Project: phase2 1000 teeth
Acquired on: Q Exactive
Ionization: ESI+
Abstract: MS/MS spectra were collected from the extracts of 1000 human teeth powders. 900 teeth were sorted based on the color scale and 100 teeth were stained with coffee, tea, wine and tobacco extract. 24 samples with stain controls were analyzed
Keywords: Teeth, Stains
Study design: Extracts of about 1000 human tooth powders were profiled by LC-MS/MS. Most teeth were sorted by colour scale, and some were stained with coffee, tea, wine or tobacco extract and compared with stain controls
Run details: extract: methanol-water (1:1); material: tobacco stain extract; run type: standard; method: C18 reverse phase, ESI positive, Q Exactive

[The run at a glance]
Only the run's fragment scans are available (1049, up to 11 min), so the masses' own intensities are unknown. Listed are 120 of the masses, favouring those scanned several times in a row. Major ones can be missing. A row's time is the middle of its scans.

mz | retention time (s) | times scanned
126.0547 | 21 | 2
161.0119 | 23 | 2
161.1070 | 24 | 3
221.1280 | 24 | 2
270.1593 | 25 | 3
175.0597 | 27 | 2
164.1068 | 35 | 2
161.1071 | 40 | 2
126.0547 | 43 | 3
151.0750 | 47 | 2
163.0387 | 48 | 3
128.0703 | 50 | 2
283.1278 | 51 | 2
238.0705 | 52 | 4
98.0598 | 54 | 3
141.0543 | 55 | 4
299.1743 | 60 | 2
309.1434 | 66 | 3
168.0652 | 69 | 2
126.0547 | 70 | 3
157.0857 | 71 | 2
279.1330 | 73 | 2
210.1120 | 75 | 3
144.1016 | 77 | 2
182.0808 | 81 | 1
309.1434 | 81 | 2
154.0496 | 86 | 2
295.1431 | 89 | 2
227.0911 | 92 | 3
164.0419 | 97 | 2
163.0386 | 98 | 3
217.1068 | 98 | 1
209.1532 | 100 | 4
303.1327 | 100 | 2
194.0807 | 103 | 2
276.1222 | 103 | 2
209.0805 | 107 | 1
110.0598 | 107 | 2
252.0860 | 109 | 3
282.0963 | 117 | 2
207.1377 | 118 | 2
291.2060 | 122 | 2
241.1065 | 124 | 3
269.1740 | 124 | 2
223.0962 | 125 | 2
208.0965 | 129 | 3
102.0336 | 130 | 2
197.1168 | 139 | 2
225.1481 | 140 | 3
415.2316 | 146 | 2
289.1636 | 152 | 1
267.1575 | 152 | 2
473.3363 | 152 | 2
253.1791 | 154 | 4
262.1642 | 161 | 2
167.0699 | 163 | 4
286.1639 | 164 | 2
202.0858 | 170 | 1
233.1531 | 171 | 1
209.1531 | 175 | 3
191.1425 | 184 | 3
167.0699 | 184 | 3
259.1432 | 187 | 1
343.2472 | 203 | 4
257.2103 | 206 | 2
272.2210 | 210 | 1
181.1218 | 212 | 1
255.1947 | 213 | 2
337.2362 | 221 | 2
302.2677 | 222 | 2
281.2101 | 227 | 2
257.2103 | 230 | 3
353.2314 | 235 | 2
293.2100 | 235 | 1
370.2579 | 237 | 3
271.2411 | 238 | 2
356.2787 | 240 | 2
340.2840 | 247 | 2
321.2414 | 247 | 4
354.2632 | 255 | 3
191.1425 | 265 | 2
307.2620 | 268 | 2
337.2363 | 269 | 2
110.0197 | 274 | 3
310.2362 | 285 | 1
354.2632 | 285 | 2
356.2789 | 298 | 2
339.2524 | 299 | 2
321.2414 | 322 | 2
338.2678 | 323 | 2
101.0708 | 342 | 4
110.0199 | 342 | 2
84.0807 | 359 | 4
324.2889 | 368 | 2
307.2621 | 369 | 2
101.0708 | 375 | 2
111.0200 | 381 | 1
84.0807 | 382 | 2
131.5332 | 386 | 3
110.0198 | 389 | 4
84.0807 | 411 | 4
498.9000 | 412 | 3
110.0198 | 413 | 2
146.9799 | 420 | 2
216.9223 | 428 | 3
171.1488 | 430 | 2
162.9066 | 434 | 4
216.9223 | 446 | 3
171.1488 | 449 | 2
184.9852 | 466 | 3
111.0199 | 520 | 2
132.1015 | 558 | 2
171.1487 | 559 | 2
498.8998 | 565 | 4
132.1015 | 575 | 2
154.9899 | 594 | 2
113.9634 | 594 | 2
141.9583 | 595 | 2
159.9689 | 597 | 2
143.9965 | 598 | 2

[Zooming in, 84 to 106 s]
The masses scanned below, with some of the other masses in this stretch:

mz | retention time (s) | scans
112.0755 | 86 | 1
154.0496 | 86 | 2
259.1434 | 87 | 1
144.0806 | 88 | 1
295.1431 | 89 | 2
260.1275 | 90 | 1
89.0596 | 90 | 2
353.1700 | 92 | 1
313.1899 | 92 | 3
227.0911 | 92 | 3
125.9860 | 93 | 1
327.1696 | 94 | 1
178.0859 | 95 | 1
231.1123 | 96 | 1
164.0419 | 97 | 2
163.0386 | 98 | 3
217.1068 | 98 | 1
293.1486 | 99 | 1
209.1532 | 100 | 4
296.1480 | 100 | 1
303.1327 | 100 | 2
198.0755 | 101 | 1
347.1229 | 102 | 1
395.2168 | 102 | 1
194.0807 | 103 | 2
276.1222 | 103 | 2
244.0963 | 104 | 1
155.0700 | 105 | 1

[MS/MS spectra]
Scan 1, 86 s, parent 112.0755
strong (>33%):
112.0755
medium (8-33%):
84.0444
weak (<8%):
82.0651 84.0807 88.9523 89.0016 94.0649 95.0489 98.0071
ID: The ion is C6H10NO+. Estimated probability 1.00.
Assigned peaks: 82.0651 C5H8N+ (CH2O lost); 84.0444 C4H6NO+ (C2H4 lost); 84.0807 C5H10N+ (CO lost); 112.0755 C6H10NO+ precursor

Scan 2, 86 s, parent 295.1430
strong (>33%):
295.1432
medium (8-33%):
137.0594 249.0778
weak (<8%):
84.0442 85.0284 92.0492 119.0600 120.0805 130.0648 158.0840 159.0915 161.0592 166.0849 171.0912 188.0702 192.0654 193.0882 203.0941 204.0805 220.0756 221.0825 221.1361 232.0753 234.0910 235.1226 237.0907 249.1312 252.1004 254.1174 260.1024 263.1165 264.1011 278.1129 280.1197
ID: Likely formula C18H18N2O2 ([M+H]+, ion C18H19N2O2+). Estimated probability 0.77.
Assigned peaks: 84.0442 C4H6NO+; 85.0284 C4H5O2+; 92.0492 C6H6N+; 120.0805 C8H10N+ (C10H9NO2 lost); 130.0648 C9H8N+ (C9H11NO2 lost); 137.0594 C8H9O2+ (C10H10N2 lost); 159.0915 C10H11N2+ (C8H8O2 lost); 166.0849 C9H12NO2+ (C9H7N lost); 171.0912 C11H11N2+ (C7H8O2 lost); 203.0941 C12H13NO2+•; 204.0805 C15H10N+ (C3H9NO2 lost); 220.0756 C15H10NO+ (C3H9NO lost); 221.0825 C15H11NO+•; 232.0753 C16H10NO+; 234.0910 C16H12NO+ (C2H7NO lost); 237.0907 C16H13O2+ (C2H6N2 lost); 249.0778 C16H11NO2+•; 254.1174 C16H16NO2+ (C2H3N lost); 263.1165 C17H15N2O+ (CH4O lost); 264.1011 C17H14NO2+ (CH5N lost); 280.1197 C17H16N2O2+•; 295.1432 C18H19N2O2+ precursor

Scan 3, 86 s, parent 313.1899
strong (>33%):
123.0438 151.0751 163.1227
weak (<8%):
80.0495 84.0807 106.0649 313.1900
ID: The ion is C19H25N2O2+. Estimated probability 0.91.
Assigned peaks: 84.0807 C5H10N+; 123.0438 C7H7O2+ (C12H18N2 lost); 151.0751 C9H11O2+ (C10H14N2 lost); 163.1227 C10H15N2+ (C9H10O2 lost); 313.1900 C19H25N2O2+ precursor

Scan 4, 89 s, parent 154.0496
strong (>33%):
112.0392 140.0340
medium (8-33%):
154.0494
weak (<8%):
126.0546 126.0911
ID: The ion is C7H8NO3+. Estimated probability 1.00. Likely class: Pyridines and derivatives.
Assigned peaks: 112.0392 C5H6NO2+ (C2H2O lost); 140.0340 C6H6NO3+ (CH2 lost); 154.0494 C7H8NO3+ precursor

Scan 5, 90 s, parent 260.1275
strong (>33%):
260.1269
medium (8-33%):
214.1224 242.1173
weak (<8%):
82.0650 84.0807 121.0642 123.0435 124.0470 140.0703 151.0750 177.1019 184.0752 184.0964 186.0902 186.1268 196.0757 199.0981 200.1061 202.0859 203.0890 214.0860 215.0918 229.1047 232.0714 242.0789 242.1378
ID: The ion is C15H18NO3+. Estimated probability 1.00.
Assigned peaks: 84.0807 C5H10N+ (C10H8O3 lost); 121.0642 C8H9O+ (C7H9NO2 lost); 123.0435 C7H7O2+ (C8H11NO lost); 140.0703 C7H10NO2+ (C8H8O lost); 151.0750 C9H11O2+ (C6H7NO lost); 184.0964 C9H14NO3+ (C6H4 lost); 186.0902 C12H12NO+ (C3H6O2 lost); 186.1268 C13H16N+ (C2H2O3 lost); 202.0859 C12H12NO2+ (C3H6O lost); 214.0860 C13H12NO2+ (C2H6O lost); 214.1224 C14H16NO+ (CH2O2 lost); 242.1173 C15H16NO2+ (H2O lost); 260.1269 C15H18NO3+ precursor

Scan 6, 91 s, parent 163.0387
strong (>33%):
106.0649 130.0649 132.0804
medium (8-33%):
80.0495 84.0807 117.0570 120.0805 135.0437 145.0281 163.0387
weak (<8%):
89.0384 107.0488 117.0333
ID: Precursor loses H2O to 145.0281, CO to 135.0437. Small ions: 84.0807 C5H10N+.

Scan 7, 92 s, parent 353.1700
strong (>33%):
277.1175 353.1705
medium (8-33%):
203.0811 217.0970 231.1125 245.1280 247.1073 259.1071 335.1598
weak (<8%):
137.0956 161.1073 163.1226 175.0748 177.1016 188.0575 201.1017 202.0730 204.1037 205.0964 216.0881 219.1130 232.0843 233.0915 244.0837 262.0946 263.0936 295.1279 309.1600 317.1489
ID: Tentative composition C17H25N2O6+. Estimated probability 0.70.
Assigned peaks: 203.0811 C11H11N2O2+ (C6H14O4 lost); 217.0970 C12H13N2O2+ (C5H12O4 lost); 231.1125 C13H15N2O2+ (C4H10O4 lost); 233.0915 C12H13N2O3+ (C5H12O3 lost); 245.1280 C14H17N2O2+ (C3H8O4 lost); 247.1073 C13H15N2O3+ (C4H10O3 lost); 259.1071 C14H15N2O3+; 277.1175 C14H17N2O4+ (C3H8O2 lost); 295.1279 C14H19N2O5+ (C3H6O lost); 335.1598 C17H23N2O5+ (H2O lost); 353.1705 C17H25N2O6+ precursor

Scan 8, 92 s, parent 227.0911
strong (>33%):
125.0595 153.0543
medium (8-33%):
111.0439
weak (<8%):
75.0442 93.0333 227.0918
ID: Likely formula C11H14O5 ([M+H]+, ion C11H15O5+). Estimated probability 0.99.
Assigned peaks: 93.0333 C6H5O+ (C5H10O4 lost); 111.0439 C6H7O2+ (C5H8O3 lost); 125.0595 C7H9O2+ (C4H6O3 lost); 153.0543 C8H9O3+ (C3H6O2 lost); 227.0918 C11H15O5+ precursor
Structure candidates for C11H14O5 [M+H]+, most likely first: 2-(4-hydroxy-3-methoxyphenyl)-1,3-dioxan-5-ol, COc1cc(C2OCC(O)CO2)ccc1O: 0.13; something else: 0.87

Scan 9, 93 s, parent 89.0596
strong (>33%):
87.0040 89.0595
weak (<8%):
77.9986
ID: Tentative composition C4H9O2+. This scan alone may not settle the call.

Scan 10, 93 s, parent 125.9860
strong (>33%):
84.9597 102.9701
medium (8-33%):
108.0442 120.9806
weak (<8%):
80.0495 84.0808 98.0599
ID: Likely calcium adduct ion: CaC3H4NO2+. Estimated probability 0.65.

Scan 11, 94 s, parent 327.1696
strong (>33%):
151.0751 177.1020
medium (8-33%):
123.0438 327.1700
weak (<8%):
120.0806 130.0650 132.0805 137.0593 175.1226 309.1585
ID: Likely formula C19H22N2O3 ([M+H]+, ion C19H23N2O3+). Estimated probability 0.87.
Assigned peaks: 123.0438 C7H7O2+; 132.0805 C9H10N+ (C10H13NO3 lost); 151.0751 C9H11O2+ (C10H12N2O lost); 177.1020 C10H13N2O+ (C9H10O2 lost); 327.1700 C19H23N2O3+ precursor

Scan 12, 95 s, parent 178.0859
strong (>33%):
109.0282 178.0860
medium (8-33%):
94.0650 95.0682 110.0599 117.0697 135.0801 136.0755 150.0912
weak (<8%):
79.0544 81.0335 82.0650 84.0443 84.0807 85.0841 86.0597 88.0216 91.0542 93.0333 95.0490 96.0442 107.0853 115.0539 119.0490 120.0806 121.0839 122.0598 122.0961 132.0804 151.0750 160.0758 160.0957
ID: The ion is C10H12NO2+. Estimated probability 0.93.
Assigned peaks: 79.0544 C6H7+ (C4H5NO2 lost); 84.0443 C4H6NO+ (C6H6O lost); 91.0542 C7H7+ (C3H5NO2 lost); 93.0333 C6H5O+ (C4H7NO lost); 94.0650 C6H8N+ (C4H4O2 lost); 95.0490 C6H7O+ (C4H5NO lost); 96.0442 C5H6NO+ (C5H6O lost); 107.0853 C8H11+ (C2HNO2 lost); 109.0282 C6H5O2+ (C4H7N lost); 110.0599 C6H8NO+ (C4H4O lost); 115.0539 C9H7+ (CH5NO2 lost); 117.0697 C9H9+ (CH3NO2 lost); 119.0490 C8H7O+ (C2H5NO lost); 120.0806 C8H10N+ (C2H2O2 lost); 122.0598 C7H8NO+ (C3H4O lost); 122.0961 C8H12N+ (C2O2 lost); 135.0801 C9H11O+ (HNCO lost); 136.0755 C8H10NO+ (C2H2O lost); 150.0912 C9H12NO+ (CO lost); 160.0758 C10H10NO+ (H2O lost); 178.0860 C10H12NO2+ precursor

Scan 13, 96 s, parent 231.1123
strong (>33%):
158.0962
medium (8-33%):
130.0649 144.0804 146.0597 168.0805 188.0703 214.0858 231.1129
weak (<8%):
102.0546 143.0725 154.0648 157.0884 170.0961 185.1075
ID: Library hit: Tetrahydroharman-3-carboxylic acid; C13H14N2O2; [M+H]+; CC1NC(C(=O)O)Cc2c1[nH]c1ccccc21. Stereochemistry is not determined. (Harmala alkaloids).
Assigned peaks: 102.0546 C4H8NO2+ (C9H7N lost); 130.0649 C9H8N+ indolylmethyl (quinolinium); 144.0804 C10H10N+ (C3H5NO2 lost); 146.0597 C9H8NO+ (C4H7NO lost); 154.0648 C11H8N+ (C2H7NO2 lost); 158.0962 C11H12N+ (C2H3NO2 lost); 168.0805 C12H10N+ (CH5NO2 lost); 170.0961 C12H12N+ (CH3NO2 lost); 185.1075 C12H13N2+ (CH2O2 lost); 188.0703 C11H10NO2+ (C2H5N lost); 214.0858 C13H12NO2+ (NH3 lost); 231.1129 C13H15N2O2+ precursor

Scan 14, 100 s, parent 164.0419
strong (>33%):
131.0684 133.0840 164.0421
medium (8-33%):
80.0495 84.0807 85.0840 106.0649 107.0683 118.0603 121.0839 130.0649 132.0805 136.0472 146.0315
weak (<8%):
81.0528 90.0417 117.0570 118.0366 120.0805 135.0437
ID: Precursor loses H2O to 146.0315, CO to 136.0472.

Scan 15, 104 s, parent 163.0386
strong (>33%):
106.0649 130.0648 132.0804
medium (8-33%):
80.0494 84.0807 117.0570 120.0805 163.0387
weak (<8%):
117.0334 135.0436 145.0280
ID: Small ions: 84.0807 C5H10N+.

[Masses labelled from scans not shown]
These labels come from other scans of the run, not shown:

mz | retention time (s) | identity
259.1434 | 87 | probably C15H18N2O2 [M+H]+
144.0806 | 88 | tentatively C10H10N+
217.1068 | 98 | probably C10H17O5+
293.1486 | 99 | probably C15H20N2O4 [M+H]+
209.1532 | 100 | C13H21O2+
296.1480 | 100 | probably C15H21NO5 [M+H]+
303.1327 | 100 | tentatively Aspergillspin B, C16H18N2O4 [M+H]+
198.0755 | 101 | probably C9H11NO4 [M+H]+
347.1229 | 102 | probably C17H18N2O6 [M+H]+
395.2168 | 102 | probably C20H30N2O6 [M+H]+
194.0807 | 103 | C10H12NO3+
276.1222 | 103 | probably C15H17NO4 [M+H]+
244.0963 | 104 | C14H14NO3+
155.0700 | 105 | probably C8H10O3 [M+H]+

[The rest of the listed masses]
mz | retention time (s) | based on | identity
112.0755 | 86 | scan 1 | C6H10NO+
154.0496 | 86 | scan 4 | C7H8NO3+
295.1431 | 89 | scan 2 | probably C18H18N2O2 [M+H]+
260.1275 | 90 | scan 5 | C15H18NO3+
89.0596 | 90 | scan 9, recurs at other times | tentatively C4H9O2+ (perhaps background, or a peak's tail)
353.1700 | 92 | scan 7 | tentatively C17H25N2O6+
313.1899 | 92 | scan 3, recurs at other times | C19H25N2O2+ (perhaps background, or a peak's tail)
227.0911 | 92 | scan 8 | probably C11H14O5 [M+H]+
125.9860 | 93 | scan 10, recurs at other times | probably a calcium adduct ion (perhaps background, or a peak's tail)
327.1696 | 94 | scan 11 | probably C19H22N2O3 [M+H]+
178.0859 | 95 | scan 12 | C10H12NO2+
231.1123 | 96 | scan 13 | putatively Tetrahydroharman-3-carboxylic acid, C13H14N2O2 [M+H]+
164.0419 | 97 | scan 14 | not assigned
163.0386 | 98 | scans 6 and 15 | not assigned